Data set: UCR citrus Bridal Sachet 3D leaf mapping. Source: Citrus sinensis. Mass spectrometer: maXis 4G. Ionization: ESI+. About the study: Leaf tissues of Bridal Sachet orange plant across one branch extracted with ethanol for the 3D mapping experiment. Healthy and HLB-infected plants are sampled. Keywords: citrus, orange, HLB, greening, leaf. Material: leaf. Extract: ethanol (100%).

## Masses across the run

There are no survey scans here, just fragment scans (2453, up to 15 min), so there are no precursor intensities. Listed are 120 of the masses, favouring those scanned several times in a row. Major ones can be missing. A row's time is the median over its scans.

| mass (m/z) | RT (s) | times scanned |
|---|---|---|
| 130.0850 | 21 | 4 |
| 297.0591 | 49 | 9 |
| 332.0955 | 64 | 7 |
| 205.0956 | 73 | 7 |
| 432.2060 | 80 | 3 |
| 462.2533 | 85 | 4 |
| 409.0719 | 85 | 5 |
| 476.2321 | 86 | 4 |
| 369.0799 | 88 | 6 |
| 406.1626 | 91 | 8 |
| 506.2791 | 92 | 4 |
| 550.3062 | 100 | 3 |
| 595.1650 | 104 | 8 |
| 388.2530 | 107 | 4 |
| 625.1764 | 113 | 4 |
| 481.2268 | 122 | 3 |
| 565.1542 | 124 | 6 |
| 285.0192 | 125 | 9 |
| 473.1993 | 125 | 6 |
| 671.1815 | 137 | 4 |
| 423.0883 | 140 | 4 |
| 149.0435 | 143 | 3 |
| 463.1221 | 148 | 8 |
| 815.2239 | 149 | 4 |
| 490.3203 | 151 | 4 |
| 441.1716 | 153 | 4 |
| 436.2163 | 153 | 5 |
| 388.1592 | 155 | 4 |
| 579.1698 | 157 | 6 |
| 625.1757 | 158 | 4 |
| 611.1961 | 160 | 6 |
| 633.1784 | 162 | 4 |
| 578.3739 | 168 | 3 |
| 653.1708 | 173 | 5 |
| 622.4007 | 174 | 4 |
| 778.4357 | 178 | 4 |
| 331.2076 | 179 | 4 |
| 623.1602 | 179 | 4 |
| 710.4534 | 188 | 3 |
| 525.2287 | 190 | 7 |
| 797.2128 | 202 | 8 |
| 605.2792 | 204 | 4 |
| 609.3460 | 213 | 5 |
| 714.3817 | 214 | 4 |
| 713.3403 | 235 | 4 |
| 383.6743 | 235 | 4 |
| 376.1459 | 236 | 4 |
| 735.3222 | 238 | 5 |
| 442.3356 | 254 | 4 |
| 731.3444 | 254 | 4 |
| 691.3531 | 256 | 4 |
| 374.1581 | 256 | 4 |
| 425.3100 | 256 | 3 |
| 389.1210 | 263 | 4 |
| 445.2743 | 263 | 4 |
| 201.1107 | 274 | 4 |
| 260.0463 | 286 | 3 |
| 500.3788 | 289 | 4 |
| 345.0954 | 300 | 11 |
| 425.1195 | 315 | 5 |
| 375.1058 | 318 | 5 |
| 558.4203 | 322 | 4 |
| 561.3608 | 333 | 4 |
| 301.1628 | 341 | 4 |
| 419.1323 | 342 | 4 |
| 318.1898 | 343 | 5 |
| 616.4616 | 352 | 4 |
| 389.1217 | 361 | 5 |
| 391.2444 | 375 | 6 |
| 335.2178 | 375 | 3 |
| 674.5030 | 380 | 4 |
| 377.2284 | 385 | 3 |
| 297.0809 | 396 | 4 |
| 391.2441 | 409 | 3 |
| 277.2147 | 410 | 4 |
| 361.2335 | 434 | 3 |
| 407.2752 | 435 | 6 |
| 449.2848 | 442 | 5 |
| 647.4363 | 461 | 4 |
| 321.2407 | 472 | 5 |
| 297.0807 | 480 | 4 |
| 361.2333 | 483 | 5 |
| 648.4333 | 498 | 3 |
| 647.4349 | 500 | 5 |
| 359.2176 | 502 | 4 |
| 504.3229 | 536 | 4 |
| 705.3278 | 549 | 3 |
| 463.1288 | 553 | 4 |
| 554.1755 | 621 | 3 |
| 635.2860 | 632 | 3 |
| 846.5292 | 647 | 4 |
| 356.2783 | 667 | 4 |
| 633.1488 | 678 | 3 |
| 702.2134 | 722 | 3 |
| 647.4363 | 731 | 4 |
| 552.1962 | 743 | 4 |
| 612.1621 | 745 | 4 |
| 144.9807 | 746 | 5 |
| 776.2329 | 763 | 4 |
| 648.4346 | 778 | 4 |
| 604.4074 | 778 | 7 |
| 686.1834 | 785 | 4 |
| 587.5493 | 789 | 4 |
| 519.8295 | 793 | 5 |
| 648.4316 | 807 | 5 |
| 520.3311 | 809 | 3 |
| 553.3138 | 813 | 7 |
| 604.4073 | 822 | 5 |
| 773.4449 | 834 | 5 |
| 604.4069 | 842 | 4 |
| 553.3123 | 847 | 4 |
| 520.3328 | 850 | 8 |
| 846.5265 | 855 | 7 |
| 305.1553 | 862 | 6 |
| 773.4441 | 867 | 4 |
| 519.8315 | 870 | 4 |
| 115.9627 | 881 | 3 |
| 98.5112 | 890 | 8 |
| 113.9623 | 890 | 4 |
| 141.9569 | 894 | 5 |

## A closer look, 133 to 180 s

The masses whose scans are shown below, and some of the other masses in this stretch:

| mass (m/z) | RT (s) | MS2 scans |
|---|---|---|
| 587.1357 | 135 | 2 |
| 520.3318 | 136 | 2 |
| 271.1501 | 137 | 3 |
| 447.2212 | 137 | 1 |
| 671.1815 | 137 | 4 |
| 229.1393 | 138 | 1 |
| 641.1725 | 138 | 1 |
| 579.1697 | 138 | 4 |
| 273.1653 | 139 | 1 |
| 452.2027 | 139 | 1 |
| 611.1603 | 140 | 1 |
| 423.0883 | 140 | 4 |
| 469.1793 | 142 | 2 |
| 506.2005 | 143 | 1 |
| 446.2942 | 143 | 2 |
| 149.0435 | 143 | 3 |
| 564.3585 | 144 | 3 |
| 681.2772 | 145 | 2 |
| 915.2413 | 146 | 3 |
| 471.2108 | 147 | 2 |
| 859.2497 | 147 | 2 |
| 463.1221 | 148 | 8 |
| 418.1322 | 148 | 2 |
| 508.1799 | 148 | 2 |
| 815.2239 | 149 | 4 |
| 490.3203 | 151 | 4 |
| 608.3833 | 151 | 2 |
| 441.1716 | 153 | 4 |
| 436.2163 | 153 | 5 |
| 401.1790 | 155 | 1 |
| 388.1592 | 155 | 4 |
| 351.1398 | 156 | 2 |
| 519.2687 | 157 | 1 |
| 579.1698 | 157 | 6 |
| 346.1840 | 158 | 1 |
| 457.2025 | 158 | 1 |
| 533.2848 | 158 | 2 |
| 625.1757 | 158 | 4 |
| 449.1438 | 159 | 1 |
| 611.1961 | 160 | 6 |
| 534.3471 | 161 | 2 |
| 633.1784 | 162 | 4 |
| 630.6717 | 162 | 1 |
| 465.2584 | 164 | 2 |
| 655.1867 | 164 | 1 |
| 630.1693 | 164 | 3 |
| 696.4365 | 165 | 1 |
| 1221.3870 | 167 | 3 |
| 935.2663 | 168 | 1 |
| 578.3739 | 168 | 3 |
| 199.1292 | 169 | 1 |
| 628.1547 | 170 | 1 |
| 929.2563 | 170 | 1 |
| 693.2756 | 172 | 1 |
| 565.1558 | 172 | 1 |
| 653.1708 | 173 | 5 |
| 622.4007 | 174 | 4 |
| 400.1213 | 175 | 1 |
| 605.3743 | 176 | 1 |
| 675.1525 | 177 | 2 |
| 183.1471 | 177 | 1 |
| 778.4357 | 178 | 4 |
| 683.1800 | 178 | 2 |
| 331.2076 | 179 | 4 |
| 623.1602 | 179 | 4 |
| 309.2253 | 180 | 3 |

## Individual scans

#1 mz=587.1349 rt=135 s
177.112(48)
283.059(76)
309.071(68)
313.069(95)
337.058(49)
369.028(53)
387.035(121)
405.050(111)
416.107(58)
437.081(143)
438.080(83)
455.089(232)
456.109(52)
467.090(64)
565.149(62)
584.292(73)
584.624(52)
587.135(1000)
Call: Ion formula probably C26H28NaO14+.
Annotated peaks:
587.135 precursor
467.090 C22H20NaO10+
455.089 C21H20NaO10+
387.035 C18H11O10+
337.058 C8H17O14+
177.112 C8H17O4+

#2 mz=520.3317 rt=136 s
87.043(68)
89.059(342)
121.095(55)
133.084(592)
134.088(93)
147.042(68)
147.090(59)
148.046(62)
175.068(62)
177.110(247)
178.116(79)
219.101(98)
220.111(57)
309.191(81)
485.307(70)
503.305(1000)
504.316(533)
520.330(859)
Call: Likely undecaethylene glycol, OCCOCCOCCOCCOCCOCCOCCOCCOCCOCCOCCO or a close isomer (C22H46O12, [M+NH4]+). This scan alone may not settle the call.
Candidates for C22H46O12 [M+NH4]+, with the chance of each:
0.33 undecaethylene glycol, OCCOCCOCCOCCOCCOCCOCCOCCOCCOCCOCCO
0.67 something else
Annotated peaks:
520.330 precursor
503.305 C22H47O12+ loss of NH3
220.111 C16H14N+
219.101 C13H15O3+
177.110 C8H17O4+
133.084 C6H13O3+
89.059 C4H9O2+
87.043 C4H7O2+

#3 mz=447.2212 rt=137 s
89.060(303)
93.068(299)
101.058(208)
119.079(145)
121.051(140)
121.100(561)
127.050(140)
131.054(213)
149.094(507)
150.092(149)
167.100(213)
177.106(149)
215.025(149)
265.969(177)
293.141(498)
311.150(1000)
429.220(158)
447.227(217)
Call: Fragments with one fitting formula: 89.060 C4H9O2+. Commonly read as 89.060 (polyethylene glycol unit), though other structures fit. Formula: undetermined. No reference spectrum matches.

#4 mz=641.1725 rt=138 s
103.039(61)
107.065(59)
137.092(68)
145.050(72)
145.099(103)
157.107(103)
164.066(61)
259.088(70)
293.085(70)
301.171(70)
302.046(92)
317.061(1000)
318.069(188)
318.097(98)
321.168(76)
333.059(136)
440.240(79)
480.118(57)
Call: Likely Isorhamnetin-3,7-di-O-glucoside, COc1cc(-c2oc3cc(OC4OC(CO)C(O)C(O)C4O)cc(O)c3c(=O)c2OC2OC(CO)C(O)C(O)C2O)ccc1O or a close isomer (C28H32O17, [M+H]+).
Annotated peaks:
333.059 C16H13O8+
321.168 C18H25O5+
293.085 C11H17O9+
145.050 C6H9O4+
103.039 C4H7O3+

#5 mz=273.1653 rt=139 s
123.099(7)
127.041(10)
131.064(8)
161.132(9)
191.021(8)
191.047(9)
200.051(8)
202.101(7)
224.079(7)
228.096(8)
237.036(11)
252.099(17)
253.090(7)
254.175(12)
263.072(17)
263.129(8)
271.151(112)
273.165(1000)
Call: Ion formula probably C12H26NaO5+. Another ion of the same compound would help confirm this.

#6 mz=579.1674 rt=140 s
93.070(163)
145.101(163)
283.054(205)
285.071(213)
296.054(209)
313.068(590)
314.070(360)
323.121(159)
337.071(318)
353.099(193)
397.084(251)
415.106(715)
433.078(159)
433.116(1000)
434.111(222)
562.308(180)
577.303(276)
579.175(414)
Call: Composition C27H31O14+; not identified further.
Annotated peaks:
579.175 precursor
433.078 C20H17O11+
415.106 C14H23O14+
353.099 C20H17O6+
337.071 C19H13O6+
313.068 C17H13O6+
145.101 C11H13+
93.070 C7H9+

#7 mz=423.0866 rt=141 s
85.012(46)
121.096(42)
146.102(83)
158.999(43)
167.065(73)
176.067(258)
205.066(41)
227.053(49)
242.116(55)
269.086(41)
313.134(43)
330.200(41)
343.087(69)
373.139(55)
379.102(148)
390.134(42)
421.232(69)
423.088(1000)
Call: Ion formula probably C17H20NaO11+. This scan alone may not settle the call.

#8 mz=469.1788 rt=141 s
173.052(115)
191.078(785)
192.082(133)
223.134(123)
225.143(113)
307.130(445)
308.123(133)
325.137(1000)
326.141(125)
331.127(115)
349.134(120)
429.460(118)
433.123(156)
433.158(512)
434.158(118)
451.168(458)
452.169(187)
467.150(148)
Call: Mass differences fit H2O to 451.168, 2 H2O to 433.158. Formula: undetermined. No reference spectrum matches.

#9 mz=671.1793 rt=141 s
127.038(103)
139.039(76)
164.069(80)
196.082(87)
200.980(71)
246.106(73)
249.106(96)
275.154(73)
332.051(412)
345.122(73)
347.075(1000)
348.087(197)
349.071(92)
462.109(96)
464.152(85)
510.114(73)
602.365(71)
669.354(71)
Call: C29H35O18+; most likely C29H34O18 as [M+H]+. No structure assigned.
Annotated peaks:
349.071 C20H13O6+
347.075 C17H15O8+
139.039 C7H7O3+
127.038 C6H7O3+

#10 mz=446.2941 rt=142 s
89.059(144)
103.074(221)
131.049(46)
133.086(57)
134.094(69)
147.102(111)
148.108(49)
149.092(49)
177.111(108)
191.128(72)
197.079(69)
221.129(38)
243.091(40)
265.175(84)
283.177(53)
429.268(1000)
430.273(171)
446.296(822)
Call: C19H44NO10+; most likely C19H40O10 as [M+NH4]+. No structure assigned. This scan alone may not settle the call.
Candidates for C19H40O10 [M+NH4]+, with the chance of each:
0.42 nonaethylene glycol monomethyl ether, COCCOCCOCCOCCOCCOCCOCCOCCOCCO
0.58 something else
Annotated peaks:
446.296 precursor
429.268 C19H41O10+ loss of NH3
283.177 C12H27O7+
197.079 C10H13O4+
191.128 C9H19O4+
177.111 C8H17O4+
147.102 C7H15O3+
133.086 C6H13O3+
131.049 C9H7O+
103.074 C5H11O2+
89.059 C4H9O2+

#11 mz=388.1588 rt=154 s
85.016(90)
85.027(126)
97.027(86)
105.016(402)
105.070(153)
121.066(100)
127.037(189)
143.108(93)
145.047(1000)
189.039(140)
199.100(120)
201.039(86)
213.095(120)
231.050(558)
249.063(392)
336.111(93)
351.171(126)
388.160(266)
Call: C17H26NO9+; most likely C17H22O9 as [M+NH4]+. No structure assigned. This scan alone may not settle the call.
Candidates for C17H22O9 [M+NH4]+, with the chance of each:
0.17 O=C(O)CC(=O)OCC1OC(OCCc2ccccc2)C(O)C(O)C1O (in silico)
0.83 something else
Annotated peaks:
388.160 precursor
231.050 C9H11O7+
213.095 C7H17O7+
201.039 C8H9O6+
189.039 C7H9O6+
127.037 C6H7O3+
121.066 C8H9O+
105.070 C8H9+
105.016 C3H5O4+
97.027 C5H5O2+
85.027 C4H5O2+

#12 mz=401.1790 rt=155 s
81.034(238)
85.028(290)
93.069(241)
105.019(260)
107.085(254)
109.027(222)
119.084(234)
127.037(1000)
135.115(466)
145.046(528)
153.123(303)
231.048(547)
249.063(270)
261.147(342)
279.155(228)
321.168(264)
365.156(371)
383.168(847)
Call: C19H29O9+; most likely C19H28O9 as [M+H]+. No structure assigned. This scan alone may not settle the call.
Annotated peaks:
383.168 C19H27O8+ loss of H2O
365.156 C19H25O7+ loss of 2 H2O
321.168 C18H25O5+ loss of CH4O4
279.155 C16H23O4+
261.147 C16H21O3+
231.048 C9H11O7+
135.115 C10H15+
127.037 C6H7O3+
119.084 C9H11+
109.027 C6H5O2+
107.085 C8H11+
105.019 C3H5O4+
93.069 C7H9+
85.028 C4H5O2+
81.034 C5H5O+

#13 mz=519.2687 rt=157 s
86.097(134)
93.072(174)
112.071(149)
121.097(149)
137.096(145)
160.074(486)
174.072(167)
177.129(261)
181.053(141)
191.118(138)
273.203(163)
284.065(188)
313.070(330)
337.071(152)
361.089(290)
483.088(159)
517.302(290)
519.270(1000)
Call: Ion formula probably C27H39N2O8+. This scan alone may not settle the call.

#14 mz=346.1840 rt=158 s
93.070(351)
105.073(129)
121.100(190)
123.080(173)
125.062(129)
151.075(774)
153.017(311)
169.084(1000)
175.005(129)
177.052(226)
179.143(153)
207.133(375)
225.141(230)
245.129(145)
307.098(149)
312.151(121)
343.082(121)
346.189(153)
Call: Ion formula probably C16H28NO7+. This scan alone may not settle the call.
Annotated peaks:
179.143 C12H19O+
169.084 C9H13O3+
153.017 C7H5O4+
151.075 C9H11O2+
123.080 C8H11O+
121.100 C9H13+
93.070 C7H9+

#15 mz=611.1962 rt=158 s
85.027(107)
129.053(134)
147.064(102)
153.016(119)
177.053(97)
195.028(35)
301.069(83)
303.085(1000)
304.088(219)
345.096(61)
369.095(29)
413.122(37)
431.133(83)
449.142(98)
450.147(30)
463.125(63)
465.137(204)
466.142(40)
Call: [M+H]+ of Hesperidin (C28H34O15); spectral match. COc1ccc(C2CC(=O)c3c(O)cc(OC4OC(COC5OC(C)C(O)C(O)C5O)C(O)C(O)C4O)cc3O2)cc1O The isomer 7-[(2-O-alpha-L-Rhamnopyranosyl-beta-D-glucopyranosyl)oxy]-4',5-dihydroxy-3'-methoxyflavanone (COc1cc(C2CC(=O)c3c(O)cc(OC4OC(CO)C(O)C(O)C4OC4OC(C)C(O)C(O)C4O)cc3O2)ccc1O) fits about as well.
Annotated peaks:
465.137 C22H25O11+
449.142 C22H25O10+
431.133 C22H23O9+
413.122 C22H21O8+
369.095 C20H17O7+
345.096 C18H17O7+
303.085 C16H15O6+
195.028 C9H7O5+
177.053 C10H9O3+
153.016 C7H5O4+
147.064 C6H11O4+
129.053 C6H9O3+
85.027 C4H5O2+

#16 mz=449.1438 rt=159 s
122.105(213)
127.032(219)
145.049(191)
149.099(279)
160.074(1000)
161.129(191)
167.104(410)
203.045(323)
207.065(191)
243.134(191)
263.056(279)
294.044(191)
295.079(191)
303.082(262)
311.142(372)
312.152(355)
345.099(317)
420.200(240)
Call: Ion formula probably C22H25O10+. This scan alone may not settle the call. Much of the strong signal is not assigned to this ion.

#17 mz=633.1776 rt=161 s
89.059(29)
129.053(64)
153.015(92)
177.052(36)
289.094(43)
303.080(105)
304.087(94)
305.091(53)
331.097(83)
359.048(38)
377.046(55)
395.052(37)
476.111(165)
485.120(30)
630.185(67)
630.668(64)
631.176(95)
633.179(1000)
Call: Appears at about the same time as scan 15, and the two masses fit one molecule, C28H34O15, as [M+H]+ there and [M+Na]+ here. So this ion is probably C28H34NaO15+.
Candidates for C28H34O15 [M+Na]+, with the chance of each:
0.07 Hesperidin, COc1ccc(C2CC(=O)c3c(O)cc(OC4OC(COC5OC(C)C(O)C(O)C5O)C(O)C(O)C4O)cc3O2)cc1O
0.04 Clematin, COc1cc(C2CC(=O)c3c(O)cc(OC4OC(COC5OC(C)C(O)C(O)C5O)C(O)C(O)C4O)cc3O2)ccc1O
0.03 Neohesperidin, COc1ccc(C2CC(=O)c3c(O)cc(OC4OC(CO)C(O)C(O)C4OC4OC(C)C(O)C(O)C4O)cc3O2)cc1O
0.03 COc1ccc(C2CC(=O)c3c(O)cc(OC4OC(CO)C(OC5OC(C)C(O)C(O)C5O)C(O)C4O)cc3O2)cc1O
0.83 something else
Annotated peaks:
359.048 C10H15O14+
153.015 C5H6NaO4+
89.059 C4H9O2+

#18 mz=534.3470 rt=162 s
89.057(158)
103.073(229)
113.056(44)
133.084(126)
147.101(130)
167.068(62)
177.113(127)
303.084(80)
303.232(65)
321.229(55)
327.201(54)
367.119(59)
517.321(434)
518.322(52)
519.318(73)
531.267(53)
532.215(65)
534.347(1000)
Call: Ion formula probably C23H52NO12+.

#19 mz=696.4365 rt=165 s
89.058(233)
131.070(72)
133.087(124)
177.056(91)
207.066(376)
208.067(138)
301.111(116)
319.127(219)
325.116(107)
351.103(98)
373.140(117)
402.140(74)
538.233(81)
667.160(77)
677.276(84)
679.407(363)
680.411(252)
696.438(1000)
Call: Composition C30H66NO16+; not identified further. Class: Organooxygen compounds. This scan alone may not settle the call.
Annotated peaks:
696.438 precursor
679.407 C30H63O16+ loss of NH3
301.111 C10H21O10+
207.066 C11H11O4+
177.056 C10H9O3+
133.087 C6H13O3+
131.070 C6H11O3+
89.058 C4H9O2+

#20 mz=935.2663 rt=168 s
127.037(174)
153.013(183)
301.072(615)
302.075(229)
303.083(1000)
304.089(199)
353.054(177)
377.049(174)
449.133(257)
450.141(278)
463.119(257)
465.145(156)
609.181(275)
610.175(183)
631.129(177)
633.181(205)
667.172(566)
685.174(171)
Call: Ion formula probably C39H51O26+.
Annotated peaks:
685.174 C26H37O21+
631.129 C22H31O21+
377.049 C17H13O10+
303.083 C16H15O6+
301.072 C16H13O6+
127.037 C6H7O3+

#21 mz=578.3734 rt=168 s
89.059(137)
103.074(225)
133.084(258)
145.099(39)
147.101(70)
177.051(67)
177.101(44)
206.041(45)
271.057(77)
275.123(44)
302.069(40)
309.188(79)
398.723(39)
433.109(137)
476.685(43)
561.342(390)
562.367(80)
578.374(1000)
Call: Ion formula probably C25H56NO13+.
Candidates for C25H52O13 [M+NH4]+, with the chance of each:
0.43 COCCOCCOCCOCCOCCOCCOCCOCCOCCOCCOCCOCCO
0.03 CC(O)COCCOCCOCCOCCOCCOCCOCCOCCOCCOCCOCCO
0.54 something else
Annotated peaks:
578.374 precursor
561.342 C25H53O13+ loss of NH3
309.188 C14H29O7+
302.069 C8H16NO11+
147.101 C7H15O3+
103.074 C5H11O2+
89.059 C4H9O2+

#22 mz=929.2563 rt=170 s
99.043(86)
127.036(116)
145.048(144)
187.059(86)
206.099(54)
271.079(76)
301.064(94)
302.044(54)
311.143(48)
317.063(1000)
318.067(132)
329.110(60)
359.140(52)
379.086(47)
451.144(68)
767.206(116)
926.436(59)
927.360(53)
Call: C40H49O25+; most likely C40H52O27 as [M+H-2H2O]+. No structure assigned.
Annotated peaks:
379.086 C14H19O12+
359.140 C27H19O+
329.110 C11H21O11+
317.063 C16H13O7+
311.143 C23H19O+
271.079 C12H15O7+
187.059 C8H11O5+
145.048 C6H9O4+
99.043 C5H7O2+

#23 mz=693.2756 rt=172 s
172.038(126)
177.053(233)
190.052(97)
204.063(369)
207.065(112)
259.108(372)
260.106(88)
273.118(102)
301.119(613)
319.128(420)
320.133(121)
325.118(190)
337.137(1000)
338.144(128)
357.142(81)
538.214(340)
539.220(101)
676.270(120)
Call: C35H41N4O11+; most likely C35H40N4O11 as [M+H]+. No structure assigned. This scan alone may not settle the call.
Annotated peaks:
338.144 C13H24NO9+
319.128 C16H19N2O5+
259.108 C14H15N2O3+
172.038 C10H6NO2+

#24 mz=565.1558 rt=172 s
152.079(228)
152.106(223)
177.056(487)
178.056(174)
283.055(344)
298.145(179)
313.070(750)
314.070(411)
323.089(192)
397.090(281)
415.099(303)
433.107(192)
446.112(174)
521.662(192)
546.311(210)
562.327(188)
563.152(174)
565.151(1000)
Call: Ion formula probably C26H29O14+.

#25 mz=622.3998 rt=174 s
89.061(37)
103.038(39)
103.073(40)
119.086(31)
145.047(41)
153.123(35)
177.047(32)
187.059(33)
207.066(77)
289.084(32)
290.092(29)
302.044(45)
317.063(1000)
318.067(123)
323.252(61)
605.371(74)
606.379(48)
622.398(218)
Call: Ion formula probably C27H60NO14+.

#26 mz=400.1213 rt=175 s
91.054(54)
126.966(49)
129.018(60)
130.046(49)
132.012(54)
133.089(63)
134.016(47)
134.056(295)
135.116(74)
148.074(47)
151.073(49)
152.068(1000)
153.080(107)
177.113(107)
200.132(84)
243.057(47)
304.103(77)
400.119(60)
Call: Ion formula probably C17H22NO10+. This scan alone may not settle the call.
Annotated peaks:
400.119 precursor
304.103 C12H18NO8+ loss of C5H4O2
151.073 C9H11O2+
148.074 C9H10NO+
135.116 C10H15+
129.018 C5H5O4+
91.054 C7H7+

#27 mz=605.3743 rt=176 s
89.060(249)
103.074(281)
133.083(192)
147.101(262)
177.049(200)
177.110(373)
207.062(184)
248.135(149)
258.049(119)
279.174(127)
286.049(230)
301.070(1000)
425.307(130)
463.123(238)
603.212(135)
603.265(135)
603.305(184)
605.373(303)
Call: Ion formula probably C27H57O14+.

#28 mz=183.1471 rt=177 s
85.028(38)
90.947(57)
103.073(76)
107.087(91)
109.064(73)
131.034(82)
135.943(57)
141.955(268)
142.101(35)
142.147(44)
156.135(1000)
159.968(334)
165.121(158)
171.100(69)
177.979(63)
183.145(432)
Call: Composition C10H19N2O+; not identified further. This scan alone may not settle the call. Much of the strong signal is not assigned to this ion.

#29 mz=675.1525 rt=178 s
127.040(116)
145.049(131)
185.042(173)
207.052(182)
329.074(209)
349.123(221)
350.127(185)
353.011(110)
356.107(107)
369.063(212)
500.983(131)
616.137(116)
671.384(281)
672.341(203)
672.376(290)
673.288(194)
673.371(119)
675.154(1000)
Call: Ion formula probably C29H32NaO17+.
Annotated peaks:
675.154 precursor
185.042 C6H10NaO5+
145.049 C6H9O4+
127.040 C6H7O3+

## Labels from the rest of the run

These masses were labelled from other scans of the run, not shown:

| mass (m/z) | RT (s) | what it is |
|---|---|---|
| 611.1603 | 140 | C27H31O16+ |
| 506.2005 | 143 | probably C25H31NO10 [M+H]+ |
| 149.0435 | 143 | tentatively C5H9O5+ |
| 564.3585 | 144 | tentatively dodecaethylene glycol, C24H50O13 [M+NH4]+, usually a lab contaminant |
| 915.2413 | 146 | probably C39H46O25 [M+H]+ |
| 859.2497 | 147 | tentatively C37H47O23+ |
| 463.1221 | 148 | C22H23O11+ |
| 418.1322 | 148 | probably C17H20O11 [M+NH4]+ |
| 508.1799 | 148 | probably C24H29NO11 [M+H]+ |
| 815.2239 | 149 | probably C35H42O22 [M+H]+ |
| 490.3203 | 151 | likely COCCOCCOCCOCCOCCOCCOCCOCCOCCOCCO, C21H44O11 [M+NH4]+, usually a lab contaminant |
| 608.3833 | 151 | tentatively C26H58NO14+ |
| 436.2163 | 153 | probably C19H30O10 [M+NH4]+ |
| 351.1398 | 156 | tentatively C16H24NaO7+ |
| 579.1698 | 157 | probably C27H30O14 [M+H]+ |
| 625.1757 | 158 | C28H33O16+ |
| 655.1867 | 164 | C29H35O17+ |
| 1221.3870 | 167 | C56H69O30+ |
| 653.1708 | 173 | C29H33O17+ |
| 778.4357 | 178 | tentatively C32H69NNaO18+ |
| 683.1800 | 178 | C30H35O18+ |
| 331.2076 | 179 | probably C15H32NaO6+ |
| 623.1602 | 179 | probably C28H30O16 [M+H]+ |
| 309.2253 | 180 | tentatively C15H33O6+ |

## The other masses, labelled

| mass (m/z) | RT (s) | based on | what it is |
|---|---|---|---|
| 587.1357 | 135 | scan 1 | tentatively C26H28NaO14+ |
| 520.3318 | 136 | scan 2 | likely undecaethylene glycol or an isomer, C22H46O12 [M+NH4]+, usually a lab contaminant |
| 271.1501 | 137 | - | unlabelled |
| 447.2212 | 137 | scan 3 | unlabelled |
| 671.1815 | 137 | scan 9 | probably C29H34O18 [M+H]+ |
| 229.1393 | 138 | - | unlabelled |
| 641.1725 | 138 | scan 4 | likely Isorhamnetin-3,7-di-O-glucoside or an isomer, C28H32O17 [M+H]+ |
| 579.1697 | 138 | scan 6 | C27H31O14+ |
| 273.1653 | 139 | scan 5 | tentatively C12H26NaO5+ |
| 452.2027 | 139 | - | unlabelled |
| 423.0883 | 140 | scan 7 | tentatively C17H20NaO11+ |
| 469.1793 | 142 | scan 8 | unlabelled |
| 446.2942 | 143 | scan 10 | probably C19H40O10 [M+NH4]+, in a PEG-type series, so probably a contaminant |
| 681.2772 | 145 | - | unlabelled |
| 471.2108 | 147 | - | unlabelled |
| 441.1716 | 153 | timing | probably [M+Na]+ of the molecule that gives 436.2163 (C19H30O10) |
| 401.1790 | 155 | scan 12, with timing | probably [M+H-H2O]+ of the molecule that gives 436.2163 (C19H30O10) |
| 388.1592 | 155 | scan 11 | probably C17H22O9 [M+NH4]+ |
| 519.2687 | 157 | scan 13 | tentatively C27H39N2O8+ |
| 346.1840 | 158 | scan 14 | tentatively C16H28NO7+ |
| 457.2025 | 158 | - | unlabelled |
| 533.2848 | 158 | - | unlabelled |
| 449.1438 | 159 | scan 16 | tentatively C22H25O10+ (the spectrum may be mixed) |
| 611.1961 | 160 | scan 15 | putatively Hesperidin or an isomer, C28H34O15 [M+H]+ |
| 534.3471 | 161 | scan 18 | tentatively C23H52NO12+, in a PEG-type series, so probably a contaminant |
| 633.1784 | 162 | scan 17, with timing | probably [M+Na]+ of the molecule that gives 611.1961 (putatively Hesperidin or an isomer) |
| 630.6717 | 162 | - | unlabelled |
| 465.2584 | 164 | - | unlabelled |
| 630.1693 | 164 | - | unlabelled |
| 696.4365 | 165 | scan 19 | probably C30H66NO16+ |
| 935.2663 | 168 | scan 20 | tentatively C39H51O26+ |
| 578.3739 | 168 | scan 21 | tentatively C25H56NO13+, in a PEG-type series, so probably a contaminant |
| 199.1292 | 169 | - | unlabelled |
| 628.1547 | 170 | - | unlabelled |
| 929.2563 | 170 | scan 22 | probably C40H52O27 [M+H-2H2O]+ |
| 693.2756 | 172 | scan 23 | probably C35H40N4O11 [M+H]+ |
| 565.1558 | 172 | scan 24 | tentatively C26H29O14+ |
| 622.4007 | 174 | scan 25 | tentatively C27H60NO14+, in a PEG-type series, so probably a contaminant |
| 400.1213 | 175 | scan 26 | tentatively C17H22NO10+ |
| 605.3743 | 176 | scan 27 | tentatively C27H57O14+ |
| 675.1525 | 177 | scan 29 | tentatively C29H32NaO17+ |
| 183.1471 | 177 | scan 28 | probably C10H19N2O+ (the spectrum may be mixed) |

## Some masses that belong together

- At 153 s, 3 masses probably come from one molecule, C19H30O10: 436.2163 [M+NH4]+, 441.1716 [M+Na]+ and 401.1790 [M+H-H2O]+.
- At 160 s, 2 masses probably come from one molecule, putatively Hesperidin or an isomer (C28H34O15): 611.1961 [M+H]+ and 633.1784 [M+Na]+.